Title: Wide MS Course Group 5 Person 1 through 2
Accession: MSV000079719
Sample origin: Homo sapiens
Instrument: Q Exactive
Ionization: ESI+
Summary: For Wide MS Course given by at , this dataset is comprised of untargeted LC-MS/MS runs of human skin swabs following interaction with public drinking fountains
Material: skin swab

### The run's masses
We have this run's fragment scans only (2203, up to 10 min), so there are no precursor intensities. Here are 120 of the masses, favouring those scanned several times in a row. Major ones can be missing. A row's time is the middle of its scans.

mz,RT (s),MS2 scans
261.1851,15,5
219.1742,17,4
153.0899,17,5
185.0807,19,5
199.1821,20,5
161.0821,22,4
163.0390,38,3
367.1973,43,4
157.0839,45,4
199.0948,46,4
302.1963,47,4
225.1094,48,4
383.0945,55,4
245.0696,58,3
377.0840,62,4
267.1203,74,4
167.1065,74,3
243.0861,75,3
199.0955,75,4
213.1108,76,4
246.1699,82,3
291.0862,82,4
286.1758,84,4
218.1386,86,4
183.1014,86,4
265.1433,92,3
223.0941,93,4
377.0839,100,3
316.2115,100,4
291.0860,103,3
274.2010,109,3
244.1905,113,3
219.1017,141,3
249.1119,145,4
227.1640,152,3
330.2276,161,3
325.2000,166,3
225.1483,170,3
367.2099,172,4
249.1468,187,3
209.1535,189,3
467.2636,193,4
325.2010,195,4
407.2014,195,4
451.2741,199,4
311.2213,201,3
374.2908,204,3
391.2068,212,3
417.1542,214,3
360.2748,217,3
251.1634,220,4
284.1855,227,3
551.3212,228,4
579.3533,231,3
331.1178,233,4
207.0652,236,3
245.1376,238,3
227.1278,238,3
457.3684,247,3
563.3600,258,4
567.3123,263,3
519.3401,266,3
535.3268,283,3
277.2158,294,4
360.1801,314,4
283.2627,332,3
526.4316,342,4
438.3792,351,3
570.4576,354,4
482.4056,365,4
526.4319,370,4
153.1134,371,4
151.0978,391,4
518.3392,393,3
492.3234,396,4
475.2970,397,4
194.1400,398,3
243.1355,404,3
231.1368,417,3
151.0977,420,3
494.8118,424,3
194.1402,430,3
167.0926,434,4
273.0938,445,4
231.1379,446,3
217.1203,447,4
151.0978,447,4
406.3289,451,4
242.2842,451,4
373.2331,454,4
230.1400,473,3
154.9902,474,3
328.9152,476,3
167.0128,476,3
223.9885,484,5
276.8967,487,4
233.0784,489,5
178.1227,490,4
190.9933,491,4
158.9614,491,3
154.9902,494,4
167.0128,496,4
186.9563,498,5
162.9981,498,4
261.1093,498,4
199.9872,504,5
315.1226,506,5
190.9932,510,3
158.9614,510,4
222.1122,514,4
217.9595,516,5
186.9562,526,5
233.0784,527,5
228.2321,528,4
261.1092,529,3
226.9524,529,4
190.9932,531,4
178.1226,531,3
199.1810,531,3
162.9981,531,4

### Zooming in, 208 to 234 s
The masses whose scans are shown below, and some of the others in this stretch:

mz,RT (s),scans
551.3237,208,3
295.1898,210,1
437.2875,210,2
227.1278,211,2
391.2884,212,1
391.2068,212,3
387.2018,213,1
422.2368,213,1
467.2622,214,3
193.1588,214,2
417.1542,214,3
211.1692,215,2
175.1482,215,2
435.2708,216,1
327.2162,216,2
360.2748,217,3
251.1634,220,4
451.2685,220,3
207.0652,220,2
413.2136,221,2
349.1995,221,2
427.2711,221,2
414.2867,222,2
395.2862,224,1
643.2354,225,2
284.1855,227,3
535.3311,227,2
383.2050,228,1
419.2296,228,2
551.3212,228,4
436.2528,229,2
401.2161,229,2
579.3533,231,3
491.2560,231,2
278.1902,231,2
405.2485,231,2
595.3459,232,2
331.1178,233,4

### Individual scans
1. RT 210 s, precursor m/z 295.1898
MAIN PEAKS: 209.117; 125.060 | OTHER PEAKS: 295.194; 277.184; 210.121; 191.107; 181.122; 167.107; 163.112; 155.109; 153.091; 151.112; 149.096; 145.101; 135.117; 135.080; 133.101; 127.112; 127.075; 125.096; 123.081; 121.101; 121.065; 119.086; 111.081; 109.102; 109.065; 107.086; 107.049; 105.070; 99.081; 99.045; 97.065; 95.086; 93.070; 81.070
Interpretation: Ion C17H27O4+, likely [M+H]+ of C17H26O4; structure open. (p = 0.89).
Fragment ions: 295.194: C17H27O4+ precursor | 209.117: C12H17O3+ (loss of C5H10O) | 191.107: C12H15O2+ | 181.122: C11H17O2+ | 167.107: C10H15O2+ | 163.112: C11H15O+ | 153.091: C9H13O2+ | 151.112: C10H15O+ | 149.096: C10H13O+ | 145.101: C11H13+ | 135.117: C10H15+ | 127.112: C8H15O+ | 127.075: C7H11O2+ | 125.060: C7H9O2+ | 121.065: C8H9O+ | 119.086: C9H11+ | 111.081: C7H11O+ | 109.102: C8H13+ | 109.065: C7H9O+ | 107.086: C8H11+ | 107.049: C7H7O+ | 105.070: C8H9+ | 99.081: C6H11O+ | 99.045: C5H7O2+ | 97.065: C6H9O+ | 95.086: C7H11+ | 93.070: C7H9+ | 81.070: C6H9+

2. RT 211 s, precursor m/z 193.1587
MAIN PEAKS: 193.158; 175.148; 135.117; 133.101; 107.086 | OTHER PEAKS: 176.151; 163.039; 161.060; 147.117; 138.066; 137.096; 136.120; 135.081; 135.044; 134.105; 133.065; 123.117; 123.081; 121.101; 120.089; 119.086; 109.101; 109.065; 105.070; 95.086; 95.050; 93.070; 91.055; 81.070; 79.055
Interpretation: Ion C13H21O+, likely [M+H]+ of C13H20O; structure open. (p = 0.80).
Chance of each structure for C13H20O [M+H]+: 8% Ionone, CC(=O)C=CC1C(C)=CCCC1(C)C | 5% 1-(3-methyl-6-prop-1-en-2-ylcyclohex-2-en-1-yl)propan-2-one, C=C(C)C1CCC(C)=CC1CC(C)=O | 4% pseudoionone, CC(=O)C=CC=C(C)CCC=C(C)C | 83% other
Fragment ions: 193.158: C13H21O+ precursor | 175.148: C13H19+ (loss of H2O) | 147.117: C11H15+ (loss of C2H6O) | 137.096: C9H13O+ (loss of C4H8) | 135.117: C10H15+ (loss of C3H6O) | 123.117: C9H15+ (loss of C4H6O) | 119.086: C9H11+ (loss of C4H10O) | 107.086: C8H11+ (loss of C5H10O) | 105.070: C8H9+ (loss of C5H12O) | 95.086: C7H11+ (loss of C6H10O) | 93.070: C7H9+ | 81.070: C6H9+

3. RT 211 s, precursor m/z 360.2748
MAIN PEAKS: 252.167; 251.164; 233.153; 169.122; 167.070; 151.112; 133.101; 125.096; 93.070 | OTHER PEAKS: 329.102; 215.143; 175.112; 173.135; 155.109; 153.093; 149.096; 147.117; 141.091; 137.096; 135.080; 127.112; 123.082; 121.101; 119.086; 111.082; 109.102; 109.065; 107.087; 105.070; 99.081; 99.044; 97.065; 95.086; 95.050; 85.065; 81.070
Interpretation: Best ion formula, uncertain: C19H38NO5+. The call may need more than this one scan. (p = 0.58).
Fragment ions: 175.112: C12H15O+ | 169.122: C10H17O2+ | 167.070: C9H11O3+ | 151.112: C10H15O+ | 149.096: C10H13O+ | 147.117: C11H15+ | 141.091: C8H13O2+ | 137.096: C9H13O+ | 127.112: C8H15O+ | 119.086: C9H11+ | 109.102: C8H13+ | 109.065: C7H9O+ | 105.070: C8H9+ | 99.081: C6H11O+ | 99.044: C5H7O2+ | 97.065: C6H9O+ | 95.086: C7H11+ | 95.050: C6H7O+ | 93.070: C7H9+ | 85.065: C5H9O+ | 81.070: C6H9+

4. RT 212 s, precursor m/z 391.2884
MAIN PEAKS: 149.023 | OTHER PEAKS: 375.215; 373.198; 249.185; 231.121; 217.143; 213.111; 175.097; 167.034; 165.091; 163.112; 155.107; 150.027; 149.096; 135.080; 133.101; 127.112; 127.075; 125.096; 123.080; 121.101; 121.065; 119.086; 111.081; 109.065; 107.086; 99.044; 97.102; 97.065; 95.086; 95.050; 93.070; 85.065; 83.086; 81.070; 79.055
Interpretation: Fragments with one fitting formula: 111.081 C7H11O+, 107.086 C8H11+, 83.086 C6H11+. Formula candidates: C21H43O4S+ 0.15.

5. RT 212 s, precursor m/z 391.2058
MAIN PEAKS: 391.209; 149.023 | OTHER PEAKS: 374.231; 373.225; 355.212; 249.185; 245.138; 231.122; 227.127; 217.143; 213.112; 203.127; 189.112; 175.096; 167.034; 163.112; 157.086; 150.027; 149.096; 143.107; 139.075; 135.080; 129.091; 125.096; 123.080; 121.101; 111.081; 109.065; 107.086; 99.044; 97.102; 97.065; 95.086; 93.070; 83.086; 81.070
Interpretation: Fragments with one fitting formula: 157.086 C8H13O3+, 111.081 C7H11O+, 107.086 C8H11+, 97.102 C7H13+, 83.086 C6H11+.

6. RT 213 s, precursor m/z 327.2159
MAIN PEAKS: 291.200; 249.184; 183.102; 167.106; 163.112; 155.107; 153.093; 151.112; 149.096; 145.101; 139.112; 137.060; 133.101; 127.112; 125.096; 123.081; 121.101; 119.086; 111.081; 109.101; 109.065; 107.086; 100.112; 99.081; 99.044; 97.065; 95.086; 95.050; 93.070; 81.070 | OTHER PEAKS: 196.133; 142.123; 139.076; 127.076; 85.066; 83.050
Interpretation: Ion C18H31O5+, likely [M+H]+ of C18H30O5; structure open. (p = 0.82).
Fragment ions: 249.184: C16H25O2+ (loss of C2H6O3) | 183.102: C10H15O3+ | 167.106: C10H15O2+ | 163.112: C11H15O+ | 155.107: C9H15O2+ | 151.112: C10H15O+ | 149.096: C10H13O+ | 145.101: C11H13+ | 139.112: C9H15O+ | 139.076: C8H11O2+ | 137.060: C8H9O2+ | 127.112: C8H15O+ | 127.076: C7H11O2+ | 119.086: C9H11+ | 111.081: C7H11O+ | 109.101: C8H13+ | 109.065: C7H9O+ | 107.086: C8H11+ | 99.081: C6H11O+ | 99.044: C5H7O2+ | 97.065: C6H9O+ | 95.086: C7H11+ | 95.050: C6H7O+ | 93.070: C7H9+ | 83.050: C5H7O+ | 81.070: C6H9+

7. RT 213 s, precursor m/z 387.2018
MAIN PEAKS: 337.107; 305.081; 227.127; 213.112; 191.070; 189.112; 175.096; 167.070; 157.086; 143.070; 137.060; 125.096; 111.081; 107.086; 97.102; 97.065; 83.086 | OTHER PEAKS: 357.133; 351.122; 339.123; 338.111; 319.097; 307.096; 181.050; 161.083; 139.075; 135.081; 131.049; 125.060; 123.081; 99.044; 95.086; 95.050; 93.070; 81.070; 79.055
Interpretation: Formula candidates: C19H31O8+ 0.71. If C19H31O8+: fragment formulas: 227.127 C12H19O4+, 213.112 C11H17O4+, 191.070 C11H11O3+, 189.112 C9H17O4+, 181.050 C9H9O4+, 175.096 C8H15O4+, 167.070 C9H11O3+, 157.086 C8H13O3+, 143.070 C7H11O3+, 139.075 C8H11O2+, 137.060 C8H9O2+, 131.049 C9H7O+, 125.060 C7H9O2+, 111.081 C7H11O+, 107.086 C8H11+, 99.044 C5H7O2+, 97.102 C7H13+, 97.065 C6H9O+, 95.086 C7H11+, 95.050 C6H7O+, 93.070 C7H9+, 83.086 C6H11+, 81.070 C6H9+, 79.055 C6H7+.

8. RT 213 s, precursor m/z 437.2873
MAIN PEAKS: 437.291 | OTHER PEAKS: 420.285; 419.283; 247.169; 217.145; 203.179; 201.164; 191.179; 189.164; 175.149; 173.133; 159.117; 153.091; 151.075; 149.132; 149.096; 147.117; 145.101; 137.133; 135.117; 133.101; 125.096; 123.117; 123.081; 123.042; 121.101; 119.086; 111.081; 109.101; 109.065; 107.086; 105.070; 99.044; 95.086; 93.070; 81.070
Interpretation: Best ion formula, uncertain: C25H41O6+. (p = 0.74).
Fragment ions: 437.291: C25H41O6+ precursor | 247.169: C16H23O2+ | 203.179: C15H23+ | 201.164: C15H21+ | 191.179: C14H23+ | 189.164: C14H21+ | 175.149: C13H19+ | 173.133: C13H17+ | 159.117: C12H15+ | 153.091: C9H13O2+ | 151.075: C9H11O2+ | 149.132: C11H17+ | 149.096: C10H13O+ | 147.117: C11H15+ | 145.101: C11H13+ | 137.133: C10H17+ | 135.117: C10H15+ | 123.117: C9H15+ | 119.086: C9H11+ | 111.081: C7H11O+ | 109.101: C8H13+ | 109.065: C7H9O+ | 107.086: C8H11+ | 105.070: C8H9+ | 99.044: C5H7O2+ | 95.086: C7H11+ | 93.070: C7H9+ | 81.070: C6H9+

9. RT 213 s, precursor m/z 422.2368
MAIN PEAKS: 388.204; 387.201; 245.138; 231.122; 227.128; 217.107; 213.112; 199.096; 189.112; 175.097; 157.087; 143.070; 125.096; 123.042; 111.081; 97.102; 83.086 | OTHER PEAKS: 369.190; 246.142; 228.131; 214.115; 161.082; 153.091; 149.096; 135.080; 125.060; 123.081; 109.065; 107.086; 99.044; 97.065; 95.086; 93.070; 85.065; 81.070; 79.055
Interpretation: Best ion formula, uncertain: C19H36NO9+.
Fragment ions: 387.201: C19H31O8+ (loss of H2O + NH3) | 369.190: C19H29O7+ (loss of 2 H2O + NH3) | 245.138: C12H21O5+ | 231.122: C11H19O5+ | 227.128: C12H19O4+ | 217.107: C10H17O5+ | 213.112: C11H17O4+ | 199.096: C10H15O4+ | 189.112: C9H17O4+ | 175.097: C8H15O4+ | 153.091: C9H13O2+ | 149.096: C10H13O+ | 143.070: C7H11O3+ | 125.060: C7H9O2+ | 111.081: C7H11O+ | 109.065: C7H9O+ | 107.086: C8H11+ | 99.044: C5H7O2+ | 97.102: C7H13+ | 97.065: C6H9O+ | 95.086: C7H11+ | 93.070: C7H9+ | 85.065: C5H9O+ | 83.086: C6H11+ | 81.070: C6H9+ | 79.055: C6H7+

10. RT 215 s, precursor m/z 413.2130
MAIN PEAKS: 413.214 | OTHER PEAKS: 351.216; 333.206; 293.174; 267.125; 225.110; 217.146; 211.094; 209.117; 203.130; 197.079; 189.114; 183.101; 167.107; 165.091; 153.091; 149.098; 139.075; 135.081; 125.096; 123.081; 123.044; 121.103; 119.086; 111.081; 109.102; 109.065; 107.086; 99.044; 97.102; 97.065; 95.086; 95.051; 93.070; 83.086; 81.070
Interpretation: Ion C19H34NaO8+, likely [M+Na]+ of C19H34O8; structure open. This ion alone may not settle the call. (p = 0.88).
Fragment ions: 413.214: C19H34NaO8+ precursor | 293.174: C17H25O4+ | 225.110: C10H18NaO4+ | 211.094: C9H16NaO4+ | 209.117: C12H17O3+ | 197.079: C8H14NaO4+ | 183.101: C10H15O3+ | 167.107: C10H15O2+ | 165.091: C10H13O2+ | 153.091: C9H13O2+ | 139.075: C8H11O2+ | 123.044: C7H7O2+ | 119.086: C9H11+ | 111.081: C7H11O+ | 109.102: C8H13+ | 109.065: C7H9O+ | 107.086: C8H11+ | 99.044: C5H7O2+ | 97.102: C7H13+ | 97.065: C6H9O+ | 95.086: C7H11+ | 93.070: C7H9+ | 83.086: C6H11+ | 81.070: C6H9+

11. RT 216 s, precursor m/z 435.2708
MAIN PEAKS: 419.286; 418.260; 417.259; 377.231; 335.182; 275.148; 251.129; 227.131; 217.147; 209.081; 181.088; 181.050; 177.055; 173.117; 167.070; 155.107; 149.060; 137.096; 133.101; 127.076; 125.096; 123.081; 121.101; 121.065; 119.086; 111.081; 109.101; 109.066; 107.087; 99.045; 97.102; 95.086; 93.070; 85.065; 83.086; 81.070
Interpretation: Losses from the precursor: H2O to 417.259. Formula candidates: C20H39N2O8+ 0.59. If right, neutral C20H38N2O8, [M+H]+. If C20H39N2O8+: fragment formulas: 417.259 C20H37N2O7+, 335.182 C14H27N2O7+, 275.148 C13H23O6+, 209.081 C11H13O4+, 181.050 C9H9O4+, 177.055 C10H9O3+, 173.117 C9H17O3+, 167.070 C9H11O3+, 155.107 C9H15O2+, 149.060 C9H9O2+, 137.096 C9H13O+, 127.076 C7H11O2+, 121.065 C8H9O+, 119.086 C9H11+, 111.081 C7H11O+, 109.101 C8H13+, 109.066 C7H9O+, 99.045 C5H7O2+, 97.102 C7H13+, 95.086 C7H11+, 93.070 C7H9+, 85.065 C5H9O+, 83.086 C6H11+, 81.070 C6H9+.

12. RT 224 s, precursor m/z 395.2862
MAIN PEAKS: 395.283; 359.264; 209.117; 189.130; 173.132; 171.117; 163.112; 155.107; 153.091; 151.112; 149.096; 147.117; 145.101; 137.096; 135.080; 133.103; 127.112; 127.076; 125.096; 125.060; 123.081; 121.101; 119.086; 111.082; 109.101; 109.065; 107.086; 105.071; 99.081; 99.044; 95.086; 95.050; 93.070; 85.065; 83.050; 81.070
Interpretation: Losses from the precursor: 2 H2O to 359.264. Fragments with one fitting formula: 173.132 C13H17+, 171.117 C13H15+, 163.112 C11H15O+, 155.107 C9H15O2+, 151.112 C10H15O+, 149.096 C10H13O+, 147.117 C11H15+, 145.101 C11H13+, 137.096 C9H13O+, 127.112 C8H15O+, 127.076 C7H11O2+, 125.060 C7H9O2+, 119.086 C9H11+, 109.101 C8H13+, 109.065 C7H9O+, 107.086 C8H11+, 99.081 C6H11O+, 99.044 C5H7O2+, 95.086 C7H11+, 95.050 C6H7O+, 93.070 C7H9+, 85.065 C5H9O+, 83.050 C5H7O+, 81.070 C6H9+.

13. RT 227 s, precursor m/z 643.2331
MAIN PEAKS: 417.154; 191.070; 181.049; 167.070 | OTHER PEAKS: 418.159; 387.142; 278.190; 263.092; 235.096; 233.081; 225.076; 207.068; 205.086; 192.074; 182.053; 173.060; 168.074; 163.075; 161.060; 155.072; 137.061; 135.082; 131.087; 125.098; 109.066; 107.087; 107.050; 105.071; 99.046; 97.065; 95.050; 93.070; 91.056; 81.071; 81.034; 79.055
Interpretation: Fragments with one fitting formula: 107.050 C7H7O+, 95.050 C6H7O+, 93.070 C7H9+, 81.034 C5H5O+, 79.055 C6H7+.

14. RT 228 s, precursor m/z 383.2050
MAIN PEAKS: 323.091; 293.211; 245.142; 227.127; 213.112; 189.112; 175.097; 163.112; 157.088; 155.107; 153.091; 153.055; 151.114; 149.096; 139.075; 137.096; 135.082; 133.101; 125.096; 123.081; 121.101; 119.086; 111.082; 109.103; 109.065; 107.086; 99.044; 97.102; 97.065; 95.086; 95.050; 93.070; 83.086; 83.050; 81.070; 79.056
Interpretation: Fragments with one fitting formula: 155.107 C9H15O2+, 153.055 C8H9O3+, 149.096 C10H13O+, 137.096 C9H13O+, 119.086 C9H11+, 109.065 C7H9O+, 107.086 C8H11+, 99.044 C5H7O2+, 97.102 C7H13+, 97.065 C6H9O+, 95.086 C7H11+, 95.050 C6H7O+, 93.070 C7H9+, 83.086 C6H11+, 83.050 C5H7O+, 81.070 C6H9+. Formula candidates: C20H31O7+ 0.20.

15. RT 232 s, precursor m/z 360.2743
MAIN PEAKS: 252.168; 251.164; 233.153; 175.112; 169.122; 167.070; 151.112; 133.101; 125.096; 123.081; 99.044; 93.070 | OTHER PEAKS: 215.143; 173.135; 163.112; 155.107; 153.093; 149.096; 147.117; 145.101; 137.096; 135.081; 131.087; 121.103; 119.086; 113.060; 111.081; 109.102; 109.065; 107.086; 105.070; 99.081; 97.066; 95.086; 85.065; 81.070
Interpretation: Best ion formula, uncertain: C19H38NO5+. The call may need more than this one scan. (p = 0.62).
Fragment ions: 175.112: C12H15O+ | 169.122: C10H17O2+ | 167.070: C9H11O3+ | 163.112: C11H15O+ | 155.107: C9H15O2+ | 151.112: C10H15O+ | 149.096: C10H13O+ | 147.117: C11H15+ | 145.101: C11H13+ | 137.096: C9H13O+ | 119.086: C9H11+ | 113.060: C6H9O2+ | 111.081: C7H11O+ | 109.102: C8H13+ | 109.065: C7H9O+ | 107.086: C8H11+ | 105.070: C8H9+ | 99.081: C6H11O+ | 99.044: C5H7O2+ | 95.086: C7H11+ | 93.070: C7H9+ | 85.065: C5H9O+ | 81.070: C6H9+

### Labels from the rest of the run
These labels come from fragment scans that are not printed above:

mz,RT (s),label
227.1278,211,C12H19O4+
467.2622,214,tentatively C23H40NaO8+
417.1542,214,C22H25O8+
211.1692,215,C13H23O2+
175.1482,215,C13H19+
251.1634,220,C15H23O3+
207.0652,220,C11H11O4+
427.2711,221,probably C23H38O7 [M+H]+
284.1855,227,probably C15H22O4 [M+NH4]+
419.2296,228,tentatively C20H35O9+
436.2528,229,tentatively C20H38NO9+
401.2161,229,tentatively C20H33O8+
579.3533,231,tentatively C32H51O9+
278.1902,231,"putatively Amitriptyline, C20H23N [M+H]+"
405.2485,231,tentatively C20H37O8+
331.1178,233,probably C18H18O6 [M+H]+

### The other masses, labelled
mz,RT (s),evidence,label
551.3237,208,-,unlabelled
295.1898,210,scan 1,probably C17H26O4 [M+H]+
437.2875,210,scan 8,tentatively C25H41O6+
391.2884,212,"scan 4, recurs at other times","unlabelled (perhaps background, or a peak's tail)"
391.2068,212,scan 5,unlabelled
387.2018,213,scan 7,unlabelled
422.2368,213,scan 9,tentatively C19H36NO9+
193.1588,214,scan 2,probably C13H20O [M+H]+
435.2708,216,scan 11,unlabelled
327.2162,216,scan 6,probably C18H30O5 [M+H]+
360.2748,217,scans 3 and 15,tentatively C19H38NO5+
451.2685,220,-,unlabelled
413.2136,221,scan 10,probably C19H34O8 [M+Na]+
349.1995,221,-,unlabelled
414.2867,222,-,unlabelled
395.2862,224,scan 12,unlabelled
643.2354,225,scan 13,unlabelled
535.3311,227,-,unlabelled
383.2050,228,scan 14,unlabelled
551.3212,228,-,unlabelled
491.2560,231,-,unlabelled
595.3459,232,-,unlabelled